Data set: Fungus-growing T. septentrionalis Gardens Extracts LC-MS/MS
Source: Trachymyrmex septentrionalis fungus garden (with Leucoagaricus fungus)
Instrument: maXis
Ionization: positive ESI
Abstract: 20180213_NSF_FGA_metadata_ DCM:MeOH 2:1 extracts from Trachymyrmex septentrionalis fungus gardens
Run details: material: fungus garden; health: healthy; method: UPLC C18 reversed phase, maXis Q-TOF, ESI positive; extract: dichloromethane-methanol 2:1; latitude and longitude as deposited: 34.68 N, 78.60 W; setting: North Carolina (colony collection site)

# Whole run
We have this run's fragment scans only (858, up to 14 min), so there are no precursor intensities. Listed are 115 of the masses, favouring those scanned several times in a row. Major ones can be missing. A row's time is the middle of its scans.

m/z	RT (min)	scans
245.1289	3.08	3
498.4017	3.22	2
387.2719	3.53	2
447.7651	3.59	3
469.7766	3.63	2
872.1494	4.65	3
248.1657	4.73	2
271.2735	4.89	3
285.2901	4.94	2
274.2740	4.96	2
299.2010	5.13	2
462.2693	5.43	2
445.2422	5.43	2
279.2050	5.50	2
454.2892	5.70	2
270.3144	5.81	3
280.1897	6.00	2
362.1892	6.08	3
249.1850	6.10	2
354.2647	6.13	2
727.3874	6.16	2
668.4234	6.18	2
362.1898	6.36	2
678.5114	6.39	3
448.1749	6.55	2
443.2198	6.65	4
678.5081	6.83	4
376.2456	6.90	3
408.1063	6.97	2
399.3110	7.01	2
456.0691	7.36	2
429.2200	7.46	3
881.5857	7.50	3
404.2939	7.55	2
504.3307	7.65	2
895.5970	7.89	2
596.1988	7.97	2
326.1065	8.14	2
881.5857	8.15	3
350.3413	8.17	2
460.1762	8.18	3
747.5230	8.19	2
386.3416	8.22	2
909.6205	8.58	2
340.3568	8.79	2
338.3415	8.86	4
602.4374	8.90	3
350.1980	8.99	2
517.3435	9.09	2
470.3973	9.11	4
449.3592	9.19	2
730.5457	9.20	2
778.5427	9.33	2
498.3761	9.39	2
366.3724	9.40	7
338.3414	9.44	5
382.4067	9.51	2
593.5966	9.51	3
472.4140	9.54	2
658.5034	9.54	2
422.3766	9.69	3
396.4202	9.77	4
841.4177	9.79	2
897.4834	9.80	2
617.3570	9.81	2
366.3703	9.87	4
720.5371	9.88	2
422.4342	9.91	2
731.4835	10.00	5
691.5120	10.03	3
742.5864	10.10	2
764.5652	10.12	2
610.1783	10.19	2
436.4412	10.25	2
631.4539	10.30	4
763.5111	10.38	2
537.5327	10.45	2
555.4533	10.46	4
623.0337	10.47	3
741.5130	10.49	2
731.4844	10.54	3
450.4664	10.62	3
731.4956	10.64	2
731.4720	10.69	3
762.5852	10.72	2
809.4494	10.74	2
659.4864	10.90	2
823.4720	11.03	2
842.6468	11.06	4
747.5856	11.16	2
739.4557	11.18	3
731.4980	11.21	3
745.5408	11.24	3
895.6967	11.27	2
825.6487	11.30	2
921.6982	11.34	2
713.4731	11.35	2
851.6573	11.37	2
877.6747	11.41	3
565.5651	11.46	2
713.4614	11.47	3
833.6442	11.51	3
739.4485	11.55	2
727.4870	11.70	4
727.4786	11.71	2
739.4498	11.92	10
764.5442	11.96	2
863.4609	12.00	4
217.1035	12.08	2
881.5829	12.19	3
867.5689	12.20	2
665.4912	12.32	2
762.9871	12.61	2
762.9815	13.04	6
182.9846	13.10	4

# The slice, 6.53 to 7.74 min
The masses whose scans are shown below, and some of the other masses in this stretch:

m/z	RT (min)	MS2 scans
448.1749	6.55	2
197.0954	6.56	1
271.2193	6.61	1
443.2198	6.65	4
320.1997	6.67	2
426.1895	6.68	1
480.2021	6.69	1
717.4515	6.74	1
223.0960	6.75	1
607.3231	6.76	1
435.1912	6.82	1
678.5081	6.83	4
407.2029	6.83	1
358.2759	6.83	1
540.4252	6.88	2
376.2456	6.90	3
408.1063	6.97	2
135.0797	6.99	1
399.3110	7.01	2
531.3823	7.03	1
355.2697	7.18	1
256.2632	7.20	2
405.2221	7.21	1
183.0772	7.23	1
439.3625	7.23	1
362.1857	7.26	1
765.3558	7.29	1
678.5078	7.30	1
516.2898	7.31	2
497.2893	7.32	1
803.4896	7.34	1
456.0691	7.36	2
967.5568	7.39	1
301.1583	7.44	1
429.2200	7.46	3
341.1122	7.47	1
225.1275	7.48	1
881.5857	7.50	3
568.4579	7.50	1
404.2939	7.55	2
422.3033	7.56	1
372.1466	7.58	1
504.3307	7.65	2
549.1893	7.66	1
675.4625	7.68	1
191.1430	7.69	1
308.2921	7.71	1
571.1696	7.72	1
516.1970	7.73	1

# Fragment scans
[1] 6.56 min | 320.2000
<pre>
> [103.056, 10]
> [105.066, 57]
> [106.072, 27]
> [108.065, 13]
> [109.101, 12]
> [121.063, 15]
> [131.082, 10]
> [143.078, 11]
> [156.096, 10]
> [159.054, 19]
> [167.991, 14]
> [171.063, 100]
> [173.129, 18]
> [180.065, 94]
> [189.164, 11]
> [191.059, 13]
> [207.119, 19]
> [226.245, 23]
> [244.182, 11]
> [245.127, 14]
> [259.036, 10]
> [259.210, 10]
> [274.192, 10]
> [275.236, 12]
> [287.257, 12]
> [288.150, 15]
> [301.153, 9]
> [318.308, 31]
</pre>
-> Small ions: 109.101 C8H13+, 108.065 C3H10NO3+.

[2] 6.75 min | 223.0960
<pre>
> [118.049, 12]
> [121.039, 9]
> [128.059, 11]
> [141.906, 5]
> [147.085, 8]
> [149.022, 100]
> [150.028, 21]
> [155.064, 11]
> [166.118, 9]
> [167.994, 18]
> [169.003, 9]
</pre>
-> Likely formula C12H14O4 ([M+H]+, ion C12H15O4+).

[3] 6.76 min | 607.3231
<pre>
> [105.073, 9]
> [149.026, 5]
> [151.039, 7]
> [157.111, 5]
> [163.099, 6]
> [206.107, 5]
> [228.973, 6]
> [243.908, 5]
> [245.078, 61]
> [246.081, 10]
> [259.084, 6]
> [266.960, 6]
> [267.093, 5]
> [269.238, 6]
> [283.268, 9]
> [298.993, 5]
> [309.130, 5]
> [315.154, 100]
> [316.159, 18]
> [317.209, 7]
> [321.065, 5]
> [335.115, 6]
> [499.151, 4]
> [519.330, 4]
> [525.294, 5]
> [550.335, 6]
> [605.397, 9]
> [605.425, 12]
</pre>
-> Best ion formula, uncertain: C34H48NaO8+.

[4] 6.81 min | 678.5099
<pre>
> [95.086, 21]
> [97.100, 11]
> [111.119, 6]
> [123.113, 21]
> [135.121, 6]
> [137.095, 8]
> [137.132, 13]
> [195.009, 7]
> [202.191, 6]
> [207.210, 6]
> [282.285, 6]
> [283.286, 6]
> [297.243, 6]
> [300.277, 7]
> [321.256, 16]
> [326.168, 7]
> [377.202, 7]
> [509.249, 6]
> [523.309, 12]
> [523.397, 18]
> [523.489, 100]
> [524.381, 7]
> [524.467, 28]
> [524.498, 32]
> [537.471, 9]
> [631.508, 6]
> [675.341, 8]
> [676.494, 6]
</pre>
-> The ion is C36H73NO8P+. Class: Glycerophospholipids. This scan alone may not settle the call.
Peak formulas, by exact mass:
- 524.467 C32H62NO4+
- 297.243 C18H33O3+
- 207.210 C15H27+
- 137.132 C10H17+
- 137.095 C9H13O+
- 95.086 C7H11+

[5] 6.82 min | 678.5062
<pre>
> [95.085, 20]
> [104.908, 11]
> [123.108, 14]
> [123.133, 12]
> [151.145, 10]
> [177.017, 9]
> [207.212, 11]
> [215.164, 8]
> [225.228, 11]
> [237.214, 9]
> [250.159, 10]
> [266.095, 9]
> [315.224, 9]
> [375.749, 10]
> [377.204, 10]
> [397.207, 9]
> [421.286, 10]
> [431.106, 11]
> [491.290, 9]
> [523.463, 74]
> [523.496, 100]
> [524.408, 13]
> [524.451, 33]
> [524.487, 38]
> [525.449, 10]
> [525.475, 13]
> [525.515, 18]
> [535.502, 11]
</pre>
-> Likely formula C36H72NO8P ([M+H]+, ion C36H73NO8P+). Class: Glycerophospholipids.
Peak formulas, by exact mass:
- 525.449 C32H61O5+
- 524.451 C35H58NO2+
- 524.408 C27H59NO6P+
- 215.164 C12H23O3+
- 207.212 C15H27+
- 177.017 C2H10O7P+
- 95.085 C7H11+

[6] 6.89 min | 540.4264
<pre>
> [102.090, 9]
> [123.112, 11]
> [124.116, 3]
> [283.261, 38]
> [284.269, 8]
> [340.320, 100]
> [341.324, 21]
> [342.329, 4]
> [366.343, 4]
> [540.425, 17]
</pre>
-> Best ion formula, uncertain: C31H58NO6+. This scan alone may not settle the call.
Peak formulas, by exact mass:
- 540.425 precursor
- 340.320 C21H42NO2+

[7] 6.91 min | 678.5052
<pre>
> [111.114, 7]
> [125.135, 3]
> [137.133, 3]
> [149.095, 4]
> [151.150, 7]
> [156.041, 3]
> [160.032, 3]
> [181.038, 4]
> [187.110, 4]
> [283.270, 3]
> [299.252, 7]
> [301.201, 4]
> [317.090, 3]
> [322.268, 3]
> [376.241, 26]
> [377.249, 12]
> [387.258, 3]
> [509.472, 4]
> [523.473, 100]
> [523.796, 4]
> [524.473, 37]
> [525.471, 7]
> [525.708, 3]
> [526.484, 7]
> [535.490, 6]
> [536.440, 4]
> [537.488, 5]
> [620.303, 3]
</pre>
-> The ion is C36H73NO8P+. Class: Glycerophospholipids.
Peak formulas, by exact mass:
- 537.488 C34H65O4+
- 536.440 C29H63NO5P+
- 526.484 C32H64NO4+
- 523.473 C33H63O4+

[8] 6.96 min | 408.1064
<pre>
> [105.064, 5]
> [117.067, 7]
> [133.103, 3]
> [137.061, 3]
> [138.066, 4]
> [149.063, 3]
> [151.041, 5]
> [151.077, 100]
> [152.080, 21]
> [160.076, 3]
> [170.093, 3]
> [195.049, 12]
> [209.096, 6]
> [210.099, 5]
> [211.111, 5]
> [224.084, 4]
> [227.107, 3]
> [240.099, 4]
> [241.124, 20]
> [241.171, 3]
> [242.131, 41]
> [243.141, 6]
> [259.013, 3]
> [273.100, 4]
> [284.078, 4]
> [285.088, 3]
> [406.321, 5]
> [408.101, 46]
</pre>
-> Formula candidates: C14H22N3O9S+ 0.13.

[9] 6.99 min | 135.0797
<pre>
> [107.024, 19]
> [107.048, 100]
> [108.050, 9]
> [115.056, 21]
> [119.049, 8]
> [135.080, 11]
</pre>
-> The ion is C9H11O+.
Candidates for C9H10O [M+H]+, with the chance of each:
- anol, CC=Cc1ccc(O)cc1: 0.33
- 2-allylphenol, C=CCc1ccccc1O: 0.03
- other: 0.64
Peak formulas, by exact mass:
- 135.080 precursor
- 119.049 C8H7O+ (CH4 lost)
- 107.048 C7H7O+ (C2H4 lost)

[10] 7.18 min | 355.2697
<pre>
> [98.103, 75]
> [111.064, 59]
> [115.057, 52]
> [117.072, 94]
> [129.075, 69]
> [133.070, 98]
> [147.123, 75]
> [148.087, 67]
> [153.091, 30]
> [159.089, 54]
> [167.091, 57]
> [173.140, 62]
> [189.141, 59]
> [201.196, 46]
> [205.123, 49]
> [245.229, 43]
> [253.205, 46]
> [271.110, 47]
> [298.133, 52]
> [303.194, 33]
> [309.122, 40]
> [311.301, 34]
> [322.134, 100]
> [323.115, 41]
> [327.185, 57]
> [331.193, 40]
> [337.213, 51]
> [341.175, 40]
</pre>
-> Small ions: 147.123 C5H15N4O+.

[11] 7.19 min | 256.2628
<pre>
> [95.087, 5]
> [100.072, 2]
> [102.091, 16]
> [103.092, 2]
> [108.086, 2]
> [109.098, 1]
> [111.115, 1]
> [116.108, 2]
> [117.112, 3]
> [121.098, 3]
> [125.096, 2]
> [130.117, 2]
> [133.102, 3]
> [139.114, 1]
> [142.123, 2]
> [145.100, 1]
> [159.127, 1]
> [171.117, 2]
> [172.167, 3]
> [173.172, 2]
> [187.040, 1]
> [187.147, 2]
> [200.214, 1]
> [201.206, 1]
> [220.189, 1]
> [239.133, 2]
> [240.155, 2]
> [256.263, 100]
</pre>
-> Likely formula C16H33NO ([M+H]+, ion C16H34NO+).

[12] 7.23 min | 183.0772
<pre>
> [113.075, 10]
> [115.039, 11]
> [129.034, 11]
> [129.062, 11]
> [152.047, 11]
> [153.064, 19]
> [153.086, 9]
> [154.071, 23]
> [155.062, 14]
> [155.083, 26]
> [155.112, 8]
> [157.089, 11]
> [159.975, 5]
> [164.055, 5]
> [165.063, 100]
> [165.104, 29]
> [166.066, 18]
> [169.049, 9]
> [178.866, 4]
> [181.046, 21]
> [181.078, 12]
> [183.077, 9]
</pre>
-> Neutral losses: CO to 155.083. Small ions: 115.039 C5H7O3+.

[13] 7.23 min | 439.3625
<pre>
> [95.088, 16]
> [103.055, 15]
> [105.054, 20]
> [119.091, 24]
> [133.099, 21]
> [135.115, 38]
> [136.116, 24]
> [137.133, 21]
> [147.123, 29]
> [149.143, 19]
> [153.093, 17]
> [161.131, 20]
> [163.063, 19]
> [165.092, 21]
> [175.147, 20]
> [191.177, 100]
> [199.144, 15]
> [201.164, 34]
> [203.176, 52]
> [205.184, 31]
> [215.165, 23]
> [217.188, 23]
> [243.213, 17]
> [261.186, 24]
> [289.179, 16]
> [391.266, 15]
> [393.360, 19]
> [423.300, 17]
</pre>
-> Neutral losses: CH2O2 to 393.360. Small ions: 165.092 C10H13O2+, 147.123 C5H15N4O+, 137.133 C10H17+, 105.054 C4H9O3+, 103.055 C8H7+.

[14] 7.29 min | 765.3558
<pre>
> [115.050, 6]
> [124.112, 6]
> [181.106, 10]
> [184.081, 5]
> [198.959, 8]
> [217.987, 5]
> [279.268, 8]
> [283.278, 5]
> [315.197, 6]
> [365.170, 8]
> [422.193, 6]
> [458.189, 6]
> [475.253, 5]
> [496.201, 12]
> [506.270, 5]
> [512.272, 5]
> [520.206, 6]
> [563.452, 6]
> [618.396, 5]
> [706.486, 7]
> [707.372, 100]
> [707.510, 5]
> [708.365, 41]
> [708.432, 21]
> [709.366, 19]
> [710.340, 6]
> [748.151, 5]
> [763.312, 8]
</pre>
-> Small ions: 124.112 C8H14N+, 115.050 C4H7N2O2+.

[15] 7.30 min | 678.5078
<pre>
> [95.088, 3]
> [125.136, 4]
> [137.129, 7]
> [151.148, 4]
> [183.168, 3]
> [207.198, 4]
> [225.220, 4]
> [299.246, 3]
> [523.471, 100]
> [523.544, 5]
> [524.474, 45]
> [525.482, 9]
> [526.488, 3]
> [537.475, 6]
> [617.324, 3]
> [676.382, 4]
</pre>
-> The ion is C36H73NO8P+. Class: Glycerophospholipids.
Peak formulas, by exact mass:
- 523.544 C35H71O2+
- 523.471 C33H63O4+

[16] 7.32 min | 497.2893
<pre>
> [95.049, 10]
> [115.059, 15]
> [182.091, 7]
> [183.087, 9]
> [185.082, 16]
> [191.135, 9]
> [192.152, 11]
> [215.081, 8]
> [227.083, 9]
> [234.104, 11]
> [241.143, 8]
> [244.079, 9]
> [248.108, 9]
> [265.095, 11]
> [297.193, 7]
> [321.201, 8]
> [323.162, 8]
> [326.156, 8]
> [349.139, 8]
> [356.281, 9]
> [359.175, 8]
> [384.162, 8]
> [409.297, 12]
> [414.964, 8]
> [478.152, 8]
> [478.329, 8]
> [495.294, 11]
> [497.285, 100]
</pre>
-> Best ion formula, uncertain: C28H42NaO6+. Another ion of the same compound would help confirm this.

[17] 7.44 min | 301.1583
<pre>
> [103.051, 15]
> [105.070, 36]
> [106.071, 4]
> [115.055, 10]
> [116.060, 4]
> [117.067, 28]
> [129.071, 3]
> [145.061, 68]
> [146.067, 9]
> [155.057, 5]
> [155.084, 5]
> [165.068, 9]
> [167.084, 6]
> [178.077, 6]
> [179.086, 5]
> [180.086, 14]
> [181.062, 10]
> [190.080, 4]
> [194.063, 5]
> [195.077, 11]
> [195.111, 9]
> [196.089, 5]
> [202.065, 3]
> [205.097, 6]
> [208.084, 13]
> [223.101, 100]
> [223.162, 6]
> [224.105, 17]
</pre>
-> Best ion formula, uncertain: C22H21O+. This scan alone may not settle the call. Much of the strong signal is not assigned to this ion.

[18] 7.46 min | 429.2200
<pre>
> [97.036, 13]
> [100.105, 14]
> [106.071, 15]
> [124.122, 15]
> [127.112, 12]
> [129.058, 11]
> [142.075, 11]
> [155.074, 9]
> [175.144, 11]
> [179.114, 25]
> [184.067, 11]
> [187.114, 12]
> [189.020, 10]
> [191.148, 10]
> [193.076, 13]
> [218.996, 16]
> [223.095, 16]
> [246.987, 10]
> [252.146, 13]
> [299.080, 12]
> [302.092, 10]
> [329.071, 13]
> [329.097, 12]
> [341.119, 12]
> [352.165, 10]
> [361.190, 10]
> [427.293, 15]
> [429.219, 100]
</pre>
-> Best ion formula, uncertain: C30H30NaO+. Another ion of the same compound would help confirm this. Much of the strong signal is not assigned to this ion.

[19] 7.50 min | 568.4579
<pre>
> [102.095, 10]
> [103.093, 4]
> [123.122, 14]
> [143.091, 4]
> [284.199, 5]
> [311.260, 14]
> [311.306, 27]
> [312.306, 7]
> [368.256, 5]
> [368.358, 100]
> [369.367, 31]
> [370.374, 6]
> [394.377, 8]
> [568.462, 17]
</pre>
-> Best ion formula, uncertain: C33H62NO6+. This scan alone may not settle the call. Much of the strong signal is not assigned to this ion.

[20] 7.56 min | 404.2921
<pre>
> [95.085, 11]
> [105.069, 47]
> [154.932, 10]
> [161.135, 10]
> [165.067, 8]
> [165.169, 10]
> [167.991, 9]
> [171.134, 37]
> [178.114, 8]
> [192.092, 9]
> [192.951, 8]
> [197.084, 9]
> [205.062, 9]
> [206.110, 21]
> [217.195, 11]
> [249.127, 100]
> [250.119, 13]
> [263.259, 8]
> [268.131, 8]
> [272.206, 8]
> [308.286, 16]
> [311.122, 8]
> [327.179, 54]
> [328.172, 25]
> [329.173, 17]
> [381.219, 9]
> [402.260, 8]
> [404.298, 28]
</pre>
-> Likely formula C26H39NO ([M+Na]+, ion C26H39NNaO+). Class: Prenol lipids. Another ion of the same compound would help confirm this.
Peak formulas, by exact mass:
- 250.119 C15H17NNaO+
- 249.127 C16H18NaO+
- 217.195 C16H25+
- 206.110 C16H14+•
- 205.062 C13H10NaO+
- 105.069 C8H9+
- 95.085 C7H11+

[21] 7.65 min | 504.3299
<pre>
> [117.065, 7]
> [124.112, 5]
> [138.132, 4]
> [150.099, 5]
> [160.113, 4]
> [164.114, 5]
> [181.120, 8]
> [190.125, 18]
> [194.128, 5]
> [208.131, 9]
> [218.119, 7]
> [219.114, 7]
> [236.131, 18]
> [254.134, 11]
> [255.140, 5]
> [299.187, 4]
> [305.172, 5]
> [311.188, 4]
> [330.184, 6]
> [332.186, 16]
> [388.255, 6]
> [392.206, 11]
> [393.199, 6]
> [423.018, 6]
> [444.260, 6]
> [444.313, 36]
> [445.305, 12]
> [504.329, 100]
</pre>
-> The ion is C27H47NNaO6+. This scan alone may not settle the call.

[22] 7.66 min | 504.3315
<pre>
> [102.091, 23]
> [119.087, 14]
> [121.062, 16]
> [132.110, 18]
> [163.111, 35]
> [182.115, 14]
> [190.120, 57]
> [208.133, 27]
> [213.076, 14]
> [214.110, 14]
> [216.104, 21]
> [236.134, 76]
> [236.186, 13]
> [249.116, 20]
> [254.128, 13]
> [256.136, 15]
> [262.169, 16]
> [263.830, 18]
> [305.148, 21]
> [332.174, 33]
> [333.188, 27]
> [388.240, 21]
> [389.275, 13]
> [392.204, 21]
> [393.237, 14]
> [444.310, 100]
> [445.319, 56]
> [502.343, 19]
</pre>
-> Likely formula C27H47NO6 ([M+Na]+, ion C27H47NNaO6+). This scan alone may not settle the call.
Peak formulas, by exact mass:
- 392.204 C19H31NNaO6+
- 236.186 C11H26NO4+
- 213.076 C10H13O5+
- 208.133 C12H18NO2+
- 190.120 C10H17NNaO+
- 182.115 C8H17NNaO2+
- 121.062 C6H10NaO+
- 102.091 C5H12NO+

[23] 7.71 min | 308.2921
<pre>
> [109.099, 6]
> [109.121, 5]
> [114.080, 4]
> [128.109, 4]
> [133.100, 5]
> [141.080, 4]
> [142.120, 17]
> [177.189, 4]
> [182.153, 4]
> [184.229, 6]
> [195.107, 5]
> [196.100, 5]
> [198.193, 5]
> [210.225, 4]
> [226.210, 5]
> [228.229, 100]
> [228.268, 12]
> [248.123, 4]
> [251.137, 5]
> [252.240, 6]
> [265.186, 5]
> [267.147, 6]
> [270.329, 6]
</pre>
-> Best ion formula, uncertain: C20H38NO+. Another ion of the same compound would help confirm this. Much of the strong signal is not assigned to this ion.

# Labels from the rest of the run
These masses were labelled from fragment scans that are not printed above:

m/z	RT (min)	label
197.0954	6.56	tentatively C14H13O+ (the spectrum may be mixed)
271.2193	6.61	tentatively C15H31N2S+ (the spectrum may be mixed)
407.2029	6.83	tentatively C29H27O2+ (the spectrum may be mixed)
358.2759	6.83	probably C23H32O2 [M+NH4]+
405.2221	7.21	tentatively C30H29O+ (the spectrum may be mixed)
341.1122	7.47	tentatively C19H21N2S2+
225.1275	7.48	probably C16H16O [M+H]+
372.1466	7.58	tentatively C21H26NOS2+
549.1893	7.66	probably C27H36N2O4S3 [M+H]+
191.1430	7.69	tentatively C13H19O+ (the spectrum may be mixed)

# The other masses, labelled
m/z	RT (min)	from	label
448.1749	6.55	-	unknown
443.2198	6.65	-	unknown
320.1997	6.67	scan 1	unknown
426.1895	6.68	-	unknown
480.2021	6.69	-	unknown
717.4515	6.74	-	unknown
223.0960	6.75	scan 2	probably C12H14O4 [M+H]+
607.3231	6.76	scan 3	tentatively C34H48NaO8+
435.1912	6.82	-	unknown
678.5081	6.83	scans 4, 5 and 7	probably C36H72NO8P [M+H]+
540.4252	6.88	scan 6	tentatively C31H58NO6+
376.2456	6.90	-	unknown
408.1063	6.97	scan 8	unknown
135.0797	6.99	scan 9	C9H11O+
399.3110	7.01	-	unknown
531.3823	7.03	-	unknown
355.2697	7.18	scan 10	unknown
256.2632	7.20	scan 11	probably C16H33NO [M+H]+
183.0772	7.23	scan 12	unknown
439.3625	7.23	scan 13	unknown
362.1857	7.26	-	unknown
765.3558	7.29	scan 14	unknown
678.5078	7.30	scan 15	C36H73NO8P+
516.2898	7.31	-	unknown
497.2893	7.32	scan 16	tentatively C28H42NaO6+
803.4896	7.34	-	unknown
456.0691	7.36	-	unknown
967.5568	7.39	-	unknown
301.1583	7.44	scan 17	tentatively C22H21O+ (the spectrum may be mixed)
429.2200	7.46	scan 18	tentatively C30H30NaO+ (the spectrum may be mixed)
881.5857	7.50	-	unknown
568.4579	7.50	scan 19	tentatively C33H62NO6+ (the spectrum may be mixed)
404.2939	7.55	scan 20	probably C26H39NO [M+Na]+
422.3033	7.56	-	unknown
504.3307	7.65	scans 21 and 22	probably C27H47NO6 [M+Na]+
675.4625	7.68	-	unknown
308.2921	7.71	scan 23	tentatively C20H38NO+ (the spectrum may be mixed)
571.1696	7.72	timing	probably [M+Na]+ of the molecule that gives 549.1893 (C27H36N2O4S3)
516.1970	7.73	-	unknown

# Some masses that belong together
- At 7.66 min, 2 masses probably come from one molecule, C27H36N2O4S3: 549.1893 [M+H]+ and 571.1696 [M+Na]+.